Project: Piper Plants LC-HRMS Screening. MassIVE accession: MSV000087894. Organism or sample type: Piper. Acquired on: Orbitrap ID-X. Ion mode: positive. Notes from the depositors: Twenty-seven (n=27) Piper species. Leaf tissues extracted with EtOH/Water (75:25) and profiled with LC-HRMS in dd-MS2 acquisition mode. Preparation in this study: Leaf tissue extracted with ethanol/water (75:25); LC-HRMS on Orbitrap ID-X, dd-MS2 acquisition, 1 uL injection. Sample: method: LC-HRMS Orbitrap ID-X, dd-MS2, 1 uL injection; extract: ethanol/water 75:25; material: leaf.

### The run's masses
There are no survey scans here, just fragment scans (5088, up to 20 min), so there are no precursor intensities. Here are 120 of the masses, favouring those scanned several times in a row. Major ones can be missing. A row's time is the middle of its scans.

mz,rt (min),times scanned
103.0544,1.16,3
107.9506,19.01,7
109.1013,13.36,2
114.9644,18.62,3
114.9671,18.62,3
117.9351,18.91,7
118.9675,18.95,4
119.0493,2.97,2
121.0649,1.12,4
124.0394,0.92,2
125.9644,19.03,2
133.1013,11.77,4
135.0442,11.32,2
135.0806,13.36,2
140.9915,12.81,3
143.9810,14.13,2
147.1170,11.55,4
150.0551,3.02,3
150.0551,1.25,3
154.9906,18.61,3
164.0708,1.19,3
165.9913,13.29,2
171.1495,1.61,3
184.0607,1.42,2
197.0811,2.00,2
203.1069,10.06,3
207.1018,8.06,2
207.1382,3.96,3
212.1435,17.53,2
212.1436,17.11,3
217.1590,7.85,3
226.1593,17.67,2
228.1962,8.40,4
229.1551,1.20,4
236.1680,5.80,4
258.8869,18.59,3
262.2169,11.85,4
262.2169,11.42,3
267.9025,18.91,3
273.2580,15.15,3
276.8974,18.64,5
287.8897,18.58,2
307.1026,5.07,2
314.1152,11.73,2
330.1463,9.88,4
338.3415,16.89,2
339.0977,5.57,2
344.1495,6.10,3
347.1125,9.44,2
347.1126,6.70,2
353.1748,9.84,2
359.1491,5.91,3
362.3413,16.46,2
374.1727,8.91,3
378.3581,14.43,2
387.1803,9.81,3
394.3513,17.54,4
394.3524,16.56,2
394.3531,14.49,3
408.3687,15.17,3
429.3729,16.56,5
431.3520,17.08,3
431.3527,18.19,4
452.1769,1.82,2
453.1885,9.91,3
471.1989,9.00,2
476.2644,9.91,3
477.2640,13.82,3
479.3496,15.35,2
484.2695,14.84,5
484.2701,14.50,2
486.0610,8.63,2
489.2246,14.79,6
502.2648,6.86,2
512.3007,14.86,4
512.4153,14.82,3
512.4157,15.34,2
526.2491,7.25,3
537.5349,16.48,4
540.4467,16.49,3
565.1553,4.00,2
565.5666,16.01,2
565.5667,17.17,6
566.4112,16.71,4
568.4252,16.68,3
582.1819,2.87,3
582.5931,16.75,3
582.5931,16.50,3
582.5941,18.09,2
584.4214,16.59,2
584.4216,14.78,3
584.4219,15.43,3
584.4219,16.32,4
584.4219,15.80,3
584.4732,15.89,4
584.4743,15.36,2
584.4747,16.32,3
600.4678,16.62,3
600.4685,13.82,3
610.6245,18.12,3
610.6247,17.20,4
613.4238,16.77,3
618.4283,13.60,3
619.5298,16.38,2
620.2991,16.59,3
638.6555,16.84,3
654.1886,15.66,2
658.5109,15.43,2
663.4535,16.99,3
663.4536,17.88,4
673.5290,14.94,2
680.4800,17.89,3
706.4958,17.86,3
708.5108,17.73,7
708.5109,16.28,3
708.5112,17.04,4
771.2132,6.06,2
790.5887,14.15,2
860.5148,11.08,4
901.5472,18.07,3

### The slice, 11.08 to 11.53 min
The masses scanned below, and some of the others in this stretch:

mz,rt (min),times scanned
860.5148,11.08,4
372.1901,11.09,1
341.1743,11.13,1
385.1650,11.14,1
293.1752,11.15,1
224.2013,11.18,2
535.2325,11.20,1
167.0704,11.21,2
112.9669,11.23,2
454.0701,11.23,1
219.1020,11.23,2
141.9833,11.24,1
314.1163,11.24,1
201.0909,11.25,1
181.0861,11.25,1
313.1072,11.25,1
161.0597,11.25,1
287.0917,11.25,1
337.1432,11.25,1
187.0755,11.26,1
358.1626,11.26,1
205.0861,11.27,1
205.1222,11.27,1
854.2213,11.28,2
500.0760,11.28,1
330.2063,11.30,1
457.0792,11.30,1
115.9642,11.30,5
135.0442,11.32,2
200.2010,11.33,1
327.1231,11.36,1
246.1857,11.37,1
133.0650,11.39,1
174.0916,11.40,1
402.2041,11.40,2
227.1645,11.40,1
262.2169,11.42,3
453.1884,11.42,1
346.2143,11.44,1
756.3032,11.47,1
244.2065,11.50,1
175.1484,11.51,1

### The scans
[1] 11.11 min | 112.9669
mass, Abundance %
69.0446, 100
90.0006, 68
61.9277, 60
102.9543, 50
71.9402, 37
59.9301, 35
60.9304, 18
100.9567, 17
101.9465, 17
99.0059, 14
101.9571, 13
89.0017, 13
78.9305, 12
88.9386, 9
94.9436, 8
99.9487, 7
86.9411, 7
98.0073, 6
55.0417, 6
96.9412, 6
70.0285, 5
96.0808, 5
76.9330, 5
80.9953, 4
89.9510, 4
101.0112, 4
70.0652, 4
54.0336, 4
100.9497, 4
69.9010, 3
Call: Reads as inorganic or metal-containing ion. Estimated probability 0.80.

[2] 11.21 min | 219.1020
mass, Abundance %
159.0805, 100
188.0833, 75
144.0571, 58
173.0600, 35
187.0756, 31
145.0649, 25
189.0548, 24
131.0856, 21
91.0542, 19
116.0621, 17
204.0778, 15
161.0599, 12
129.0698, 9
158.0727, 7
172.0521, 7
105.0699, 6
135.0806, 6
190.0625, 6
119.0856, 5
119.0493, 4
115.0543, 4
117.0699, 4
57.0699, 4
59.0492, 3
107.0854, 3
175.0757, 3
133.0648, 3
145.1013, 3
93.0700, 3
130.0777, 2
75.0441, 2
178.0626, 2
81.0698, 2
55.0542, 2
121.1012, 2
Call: Composition C13H15O3+; not identified further. Estimated probability 1.00.
Peaks:
  204.0778 C12H12O3+•
  189.0548 C11H9O3+ loss of C2H6
  188.0833 C12H12O2+•
  187.0756 C12H11O2+ loss of CH4O
  173.0600 C11H9O2+ loss of C2H6O
  161.0599 C10H9O2+ loss of C3H6O
  159.0805 C11H11O+ loss of C2H4O2
  145.0649 C10H9O+ loss of C3H6O2
  144.0571 C10H8O+•
  135.0806 C9H11O+ loss of C4H4O2
  131.0856 C10H11+ loss of C3H4O3
  129.0698 C10H9+ loss of C3H6O3
  119.0856 C9H11+ loss of C4H4O3
  119.0493 C8H7O+ loss of C5H8O2
  117.0699 C9H9+ loss of C4H6O3
  116.0621 C9H8+•
  115.0543 C9H7+ loss of C4H8O3
  105.0699 C8H9+ loss of C5H6O3
  91.0542 C7H7+ loss of C6H8O3

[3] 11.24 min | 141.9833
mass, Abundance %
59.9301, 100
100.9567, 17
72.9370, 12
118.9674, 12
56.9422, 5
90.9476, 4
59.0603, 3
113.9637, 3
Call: Reads as inorganic or metal-containing ion. Estimated probability 0.80.

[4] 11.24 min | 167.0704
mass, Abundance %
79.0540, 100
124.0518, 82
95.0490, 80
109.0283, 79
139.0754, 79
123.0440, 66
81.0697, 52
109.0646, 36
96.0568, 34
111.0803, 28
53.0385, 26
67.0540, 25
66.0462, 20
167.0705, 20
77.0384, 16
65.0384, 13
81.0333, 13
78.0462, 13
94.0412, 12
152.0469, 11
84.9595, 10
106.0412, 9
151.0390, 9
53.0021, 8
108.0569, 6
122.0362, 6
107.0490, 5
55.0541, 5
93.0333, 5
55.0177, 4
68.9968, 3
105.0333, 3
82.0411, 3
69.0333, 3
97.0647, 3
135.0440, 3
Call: Composition C9H11O3+; not identified further. Estimated probability 1.00.
Peaks:
  167.0705 precursor
  152.0469 C8H8O3+•
  151.0390 C8H7O3+ loss of CH4
  139.0754 C8H11O2+ loss of CO
  124.0518 C7H8O2+•
  123.0440 C7H7O2+ loss of C2H4O
  111.0803 C7H11O+ loss of C2O2
  109.0646 C7H9O+ loss of C2H2O2
  109.0283 C6H5O2+ loss of C3H6O
  107.0490 C7H7O+ loss of C2H4O2
  95.0490 C6H7O+ loss of C3H4O2
  94.0412 C6H6O+•
  93.0333 C6H5O+ loss of C3H6O2
  81.0697 C6H9+ loss of C3H2O3
  81.0333 C5H5O+ loss of C4H6O2
  79.0540 C6H7+ loss of C3H4O3
  78.0462 C6H6+•
  77.0384 C6H5+ loss of C3H6O3
  67.0540 C5H7+ loss of C4H4O3
  65.0384 C5H5+ loss of C4H6O3
  55.0541 C4H7+ loss of C5H4O3
  53.0385 C4H5+ loss of C5H6O3
  53.0021 C3HO+ loss of C6H10O2

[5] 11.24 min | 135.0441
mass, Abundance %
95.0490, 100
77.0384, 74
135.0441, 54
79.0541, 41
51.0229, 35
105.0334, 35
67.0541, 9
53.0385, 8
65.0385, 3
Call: Composition C8H7O2+; not identified further. Estimated probability 1.00.
Peaks:
  135.0441 precursor
  105.0334 C7H5O+ loss of CH2O
  79.0541 C6H7+ loss of C2O2
  77.0384 C6H5+ loss of C2H2O2
  53.0385 C4H5+ loss of C4H2O2
  51.0229 C4H3+ loss of C4H4O2

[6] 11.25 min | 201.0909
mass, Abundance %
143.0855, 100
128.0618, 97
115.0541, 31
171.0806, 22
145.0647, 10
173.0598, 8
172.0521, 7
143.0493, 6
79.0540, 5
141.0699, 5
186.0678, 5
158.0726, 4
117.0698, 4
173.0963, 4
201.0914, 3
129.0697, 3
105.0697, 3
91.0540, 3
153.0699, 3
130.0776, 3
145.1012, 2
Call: Composition C13H13O2+; not identified further. Estimated probability 0.99.
Peaks:
  201.0914 precursor
  173.0963 C12H13O+ loss of CO
  173.0598 C11H9O2+ loss of C2H4
  171.0806 C12H11O+ loss of CH2O
  145.0647 C10H9O+ loss of C3H4O
  143.0855 C11H11+ loss of C2H2O2
  143.0493 C10H7O+ loss of C3H6O
  141.0699 C11H9+ loss of C2H4O2
  128.0618 C10H8+•
  117.0698 C9H9+ loss of C4H4O2
  115.0541 C9H7+ loss of C4H6O2
  79.0540 C6H7+ loss of C7H6O2

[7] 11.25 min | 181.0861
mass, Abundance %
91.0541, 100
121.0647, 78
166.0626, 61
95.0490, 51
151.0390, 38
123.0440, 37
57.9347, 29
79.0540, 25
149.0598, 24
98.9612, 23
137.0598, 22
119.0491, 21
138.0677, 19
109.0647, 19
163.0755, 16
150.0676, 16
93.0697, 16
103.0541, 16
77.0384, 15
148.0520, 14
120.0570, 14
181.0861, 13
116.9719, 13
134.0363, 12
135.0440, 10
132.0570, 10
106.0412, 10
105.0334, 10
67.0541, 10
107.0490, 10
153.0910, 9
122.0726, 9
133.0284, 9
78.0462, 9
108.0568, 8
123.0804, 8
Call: Composition C10H13O3+; not identified further. Estimated probability 1.00.
Peaks:
  181.0861 precursor
  166.0626 C9H10O3+•
  163.0755 C10H11O2+ loss of H2O
  153.0910 C9H13O2+ loss of CO
  151.0390 C8H7O3+ loss of C2H6
  150.0676 C9H10O2+•
  149.0598 C9H9O2+ loss of CH4O
  148.0520 C9H8O2+•
  138.0677 C8H10O2+•
  137.0598 C8H9O2+ loss of C2H4O
  135.0440 C8H7O2+ loss of C2H6O
  134.0363 C8H6O2+•
  133.0284 C8H5O2+
  132.0570 C9H8O+•
  123.0804 C8H11O+ loss of C2H2O2
  123.0440 C7H7O2+ loss of C3H6O
  121.0647 C8H9O+ loss of C2H4O2
  120.0570 C8H8O+•
  119.0491 C8H7O+ loss of C2H6O2
  109.0647 C7H9O+ loss of C3H4O2
  107.0490 C7H7O+ loss of C3H6O2
  106.0412 C7H6O+•
  105.0334 C7H5O+ loss of C3H8O2
  103.0541 C8H7+ loss of C2H6O3
  95.0490 C6H7O+ loss of C4H6O2
  93.0697 C7H9+ loss of C3H4O3
  91.0541 C7H7+ loss of C3H6O3
  79.0540 C6H7+ loss of C4H6O3
  77.0384 C6H5+ loss of C4H8O3
  67.0541 C5H7+ loss of C5H6O3

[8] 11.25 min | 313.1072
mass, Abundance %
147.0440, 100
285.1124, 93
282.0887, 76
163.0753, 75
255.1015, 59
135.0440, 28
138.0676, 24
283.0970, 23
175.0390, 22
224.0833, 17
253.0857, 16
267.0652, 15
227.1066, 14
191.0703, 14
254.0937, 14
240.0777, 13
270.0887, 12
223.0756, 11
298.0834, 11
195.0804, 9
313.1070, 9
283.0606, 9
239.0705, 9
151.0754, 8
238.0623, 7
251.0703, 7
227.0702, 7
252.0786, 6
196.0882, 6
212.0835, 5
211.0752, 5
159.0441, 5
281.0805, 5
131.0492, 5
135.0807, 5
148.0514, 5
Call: Composition C18H17O5+; not identified further. Estimated probability 1.00.
Peaks:
  313.1070 precursor
  298.0834 C17H14O5+•
  285.1124 C17H17O4+ loss of CO
  283.0970 C17H15O4+ loss of CH2O
  283.0606 C16H11O5+ loss of C2H6
  282.0887 C17H14O4+•
  281.0805 C17H13O4+ loss of CH4O
  270.0887 C16H14O4+•
  267.0652 C16H11O4+ loss of C2H6O
  255.1015 C16H15O3+ loss of C2H2O2
  254.0937 C16H14O3+•
  253.0857 C16H13O3+ loss of C2H4O2
  251.0703 C16H11O3+ loss of C2H6O2
  240.0777 C15H12O3+•
  239.0705 C15H11O3+ loss of C3H6O2
  227.1066 C15H15O2+ loss of C3H2O3
  227.0702 C14H11O3+ loss of C4H6O2
  224.0833 C15H12O2+•
  223.0756 C15H11O2+ loss of C3H6O3
  211.0752 C14H11O2+ loss of C4H6O3
  195.0804 C14H11O+ loss of C4H6O4
  191.0703 C11H11O3+ loss of C7H6O2
  175.0390 C10H7O3+ loss of C8H10O2
  163.0753 C10H11O2+ loss of C8H6O3
  159.0441 C10H7O2+ loss of C8H10O3
  151.0754 C9H11O2+ loss of C9H6O3
  147.0440 C9H7O2+ loss of C9H10O3
  138.0676 C8H10O2+•
  135.0807 C9H11O+ loss of C9H6O4
  135.0440 C8H7O2+ loss of C10H10O3
  131.0492 C9H7O+ loss of C9H10O4

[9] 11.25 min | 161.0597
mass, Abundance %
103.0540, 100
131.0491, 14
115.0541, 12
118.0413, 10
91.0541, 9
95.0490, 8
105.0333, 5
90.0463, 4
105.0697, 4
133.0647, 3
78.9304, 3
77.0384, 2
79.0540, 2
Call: Composition C10H9O2+; not identified further. Estimated probability 1.00.
Peaks:
  131.0491 C9H7O+ loss of CH2O
  115.0541 C9H7+ loss of CH2O2
  105.0333 C7H5O+ loss of C3H4O
  103.0540 C8H7+ loss of C2H2O2
  95.0490 C6H7O+ loss of C4H2O
  91.0541 C7H7+ loss of C3H2O2

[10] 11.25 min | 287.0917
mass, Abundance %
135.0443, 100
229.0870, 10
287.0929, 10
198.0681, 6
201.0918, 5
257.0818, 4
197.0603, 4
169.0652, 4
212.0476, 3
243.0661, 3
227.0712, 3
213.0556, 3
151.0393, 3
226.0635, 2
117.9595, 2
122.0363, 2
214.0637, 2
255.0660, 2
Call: Likely formula C16H14O5 ([M+H]+, ion C16H15O5+). Estimated probability 0.78.
Peaks:
  287.0929 precursor
  201.0918 C13H13O2+ loss of C3H2O3
  135.0443 C8H7O2+ loss of C8H8O3

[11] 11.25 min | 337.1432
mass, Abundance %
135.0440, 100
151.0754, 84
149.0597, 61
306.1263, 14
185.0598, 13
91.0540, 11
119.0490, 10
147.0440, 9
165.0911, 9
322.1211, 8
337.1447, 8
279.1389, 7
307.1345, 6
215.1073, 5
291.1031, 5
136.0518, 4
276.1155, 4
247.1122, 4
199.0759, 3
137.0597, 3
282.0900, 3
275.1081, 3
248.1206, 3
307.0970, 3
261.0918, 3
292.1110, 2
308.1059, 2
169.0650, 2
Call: Composition C21H21O4+; not identified further. Estimated probability 1.00.
Peaks:
  337.1447 precursor
  215.1073 C14H15O2+ loss of C7H6O2
  185.0598 C12H9O2+ loss of C9H12O2
  165.0911 C10H13O2+ loss of C11H8O2
  151.0754 C9H11O2+ loss of C12H10O2
  149.0597 C9H9O2+ loss of C12H12O2
  147.0440 C9H7O2+ loss of C12H14O2
  135.0440 C8H7O2+
  119.0490 C8H7O+
  91.0540 C7H7+

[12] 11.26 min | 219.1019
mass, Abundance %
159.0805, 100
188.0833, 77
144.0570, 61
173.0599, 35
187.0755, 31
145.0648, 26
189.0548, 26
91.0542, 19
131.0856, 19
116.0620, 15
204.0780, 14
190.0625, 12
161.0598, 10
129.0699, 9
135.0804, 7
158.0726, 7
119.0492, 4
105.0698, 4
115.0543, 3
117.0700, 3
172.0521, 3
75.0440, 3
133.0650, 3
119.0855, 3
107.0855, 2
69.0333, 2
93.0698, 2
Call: Composition C13H15O3+; not identified further. Estimated probability 1.00.
Peaks:
  204.0780 C12H12O3+•
  190.0625 C11H10O3+•
  189.0548 C11H9O3+ loss of C2H6
  188.0833 C12H12O2+•
  187.0755 C12H11O2+ loss of CH4O
  173.0599 C11H9O2+ loss of C2H6O
  161.0598 C10H9O2+ loss of C3H6O
  159.0805 C11H11O+ loss of C2H4O2
  145.0648 C10H9O+ loss of C3H6O2
  144.0570 C10H8O+•
  135.0804 C9H11O+ loss of C4H4O2
  131.0856 C10H11+ loss of C3H4O3
  129.0699 C10H9+ loss of C3H6O3
  116.0620 C9H8+•
  91.0542 C7H7+ loss of C6H8O3

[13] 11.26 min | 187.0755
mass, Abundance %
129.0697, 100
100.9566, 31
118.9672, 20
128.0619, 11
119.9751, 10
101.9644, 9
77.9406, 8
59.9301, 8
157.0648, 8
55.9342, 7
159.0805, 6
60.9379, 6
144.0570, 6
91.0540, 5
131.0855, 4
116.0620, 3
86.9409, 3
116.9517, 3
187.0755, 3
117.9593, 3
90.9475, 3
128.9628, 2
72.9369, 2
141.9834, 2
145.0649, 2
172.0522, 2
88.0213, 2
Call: Composition C12H11O2+; not identified further. Estimated probability 0.98.
Peaks:
  187.0755 precursor
  159.0805 C11H11O+ loss of CO
  157.0648 C11H9O+ loss of CH2O
  129.0697 C10H9+ loss of C2H2O2
  128.0619 C10H8+•
  91.0540 C7H7+ loss of C5H4O2

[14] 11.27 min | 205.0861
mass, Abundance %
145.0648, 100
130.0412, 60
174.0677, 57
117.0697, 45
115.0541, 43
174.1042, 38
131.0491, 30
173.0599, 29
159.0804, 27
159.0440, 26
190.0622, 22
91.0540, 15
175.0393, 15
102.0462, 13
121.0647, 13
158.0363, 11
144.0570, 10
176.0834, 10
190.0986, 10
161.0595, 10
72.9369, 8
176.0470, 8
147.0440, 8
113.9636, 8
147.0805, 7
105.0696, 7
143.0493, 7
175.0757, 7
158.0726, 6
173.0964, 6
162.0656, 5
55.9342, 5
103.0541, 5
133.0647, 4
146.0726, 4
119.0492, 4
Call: Composition C12H13O3+; not identified further. Estimated probability 1.00.
Peaks:
  190.0622 C11H10O3+•
  175.0757 C11H11O2+ loss of CH2O
  175.0393 C10H7O3+ loss of C2H6
  174.0677 C11H10O2+•
  173.0599 C11H9O2+ loss of CH4O
  161.0595 C10H9O2+ loss of C2H4O
  159.0804 C11H11O+ loss of CH2O2
  159.0440 C10H7O2+ loss of C2H6O
  158.0363 C10H6O2+•
  147.0805 C10H11O+ loss of C2H2O2
  147.0440 C9H7O2+ loss of C3H6O
  145.0648 C10H9O+ loss of C2H4O2
  144.0570 C10H8O+•
  143.0493 C10H7O+ loss of C2H6O2
  133.0647 C9H9O+ loss of C3H4O2
  131.0491 C9H7O+ loss of C3H6O2
  130.0412 C9H6O+•
  121.0647 C8H9O+ loss of C4H4O2
  119.0492 C8H7O+ loss of C4H6O2
  117.0697 C9H9+ loss of C3H4O3
  115.0541 C9H7+ loss of C3H6O3
  105.0696 C8H9+ loss of C4H4O3
  103.0541 C8H7+ loss of C4H6O3
  102.0462 C8H6+•
  91.0540 C7H7+ loss of C5H6O3

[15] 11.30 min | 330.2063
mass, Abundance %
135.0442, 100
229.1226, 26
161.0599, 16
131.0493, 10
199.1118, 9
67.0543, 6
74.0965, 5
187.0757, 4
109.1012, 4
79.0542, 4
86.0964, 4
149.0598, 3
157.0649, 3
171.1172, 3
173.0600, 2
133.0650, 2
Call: Composition C20H28NO3+; not identified further. Estimated probability 1.00.
Peaks:
  229.1226 C15H17O2+ loss of C5H11NO
  199.1118 C14H15O+ loss of C6H13NO2
  187.0757 C12H11O2+ loss of C8H17NO
  161.0599 C10H9O2+ loss of C10H19NO
  135.0442 C8H7O2+ loss of C12H21NO
  131.0493 C9H7O+ loss of C11H21NO2
  109.1012 C8H13+
  74.0965 C4H12N+
  67.0543 C5H7+

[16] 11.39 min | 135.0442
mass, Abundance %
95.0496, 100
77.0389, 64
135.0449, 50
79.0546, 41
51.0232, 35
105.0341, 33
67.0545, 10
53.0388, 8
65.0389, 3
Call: Composition C8H7O2+; not identified further. Estimated probability 1.00.
Peaks:
  135.0449 precursor
  105.0341 C7H5O+ loss of CH2O
  79.0546 C6H7+ loss of C2O2
  77.0389 C6H5+ loss of C2H2O2
  53.0388 C4H5+ loss of C4H2O2
  51.0232 C4H3+ loss of C4H4O2

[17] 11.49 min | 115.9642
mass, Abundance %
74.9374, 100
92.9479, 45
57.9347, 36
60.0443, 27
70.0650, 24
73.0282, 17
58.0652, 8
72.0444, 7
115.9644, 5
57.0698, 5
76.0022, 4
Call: Reads as nickel adduct ion (NiC2H4NO+). Estimated probability 0.86.

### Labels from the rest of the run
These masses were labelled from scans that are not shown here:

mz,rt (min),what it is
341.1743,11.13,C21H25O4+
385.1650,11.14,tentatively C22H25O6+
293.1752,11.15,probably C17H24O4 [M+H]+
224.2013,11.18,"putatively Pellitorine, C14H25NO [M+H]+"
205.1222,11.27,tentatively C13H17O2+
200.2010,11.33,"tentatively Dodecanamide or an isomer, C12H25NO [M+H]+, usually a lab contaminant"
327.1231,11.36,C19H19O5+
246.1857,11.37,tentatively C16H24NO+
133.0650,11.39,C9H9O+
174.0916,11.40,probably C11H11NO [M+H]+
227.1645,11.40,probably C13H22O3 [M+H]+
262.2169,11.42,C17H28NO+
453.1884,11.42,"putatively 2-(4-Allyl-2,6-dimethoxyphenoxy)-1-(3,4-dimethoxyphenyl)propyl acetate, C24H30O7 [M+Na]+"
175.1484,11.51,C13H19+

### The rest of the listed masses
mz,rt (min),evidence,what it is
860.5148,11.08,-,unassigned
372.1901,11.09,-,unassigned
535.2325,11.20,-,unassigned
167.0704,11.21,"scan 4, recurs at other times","C9H11O3+ (perhaps background, or a peak's tail)"
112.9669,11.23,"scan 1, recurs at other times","probably an inorganic or metal-containing ion (perhaps background, or a peak's tail)"
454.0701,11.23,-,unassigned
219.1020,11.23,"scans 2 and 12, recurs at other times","C13H15O3+ (perhaps background, or a peak's tail)"
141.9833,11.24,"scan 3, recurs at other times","probably an inorganic or metal-containing ion (perhaps background, or a peak's tail)"
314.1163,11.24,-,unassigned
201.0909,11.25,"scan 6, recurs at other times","C13H13O2+ (perhaps background, or a peak's tail)"
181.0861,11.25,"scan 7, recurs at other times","C10H13O3+ (perhaps background, or a peak's tail)"
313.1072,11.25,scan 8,C18H17O5+
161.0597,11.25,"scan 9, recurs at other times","C10H9O2+ (perhaps background, or a peak's tail)"
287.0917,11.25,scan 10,probably C16H14O5 [M+H]+
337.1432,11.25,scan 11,C21H21O4+
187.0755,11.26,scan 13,C12H11O2+
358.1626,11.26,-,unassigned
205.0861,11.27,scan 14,C12H13O3+
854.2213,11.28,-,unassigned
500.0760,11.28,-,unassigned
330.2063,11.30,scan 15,C20H28NO3+
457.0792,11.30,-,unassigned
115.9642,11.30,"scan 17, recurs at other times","probably a nickel adduct ion (perhaps background, or a peak's tail)"
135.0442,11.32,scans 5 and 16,C8H7O2+
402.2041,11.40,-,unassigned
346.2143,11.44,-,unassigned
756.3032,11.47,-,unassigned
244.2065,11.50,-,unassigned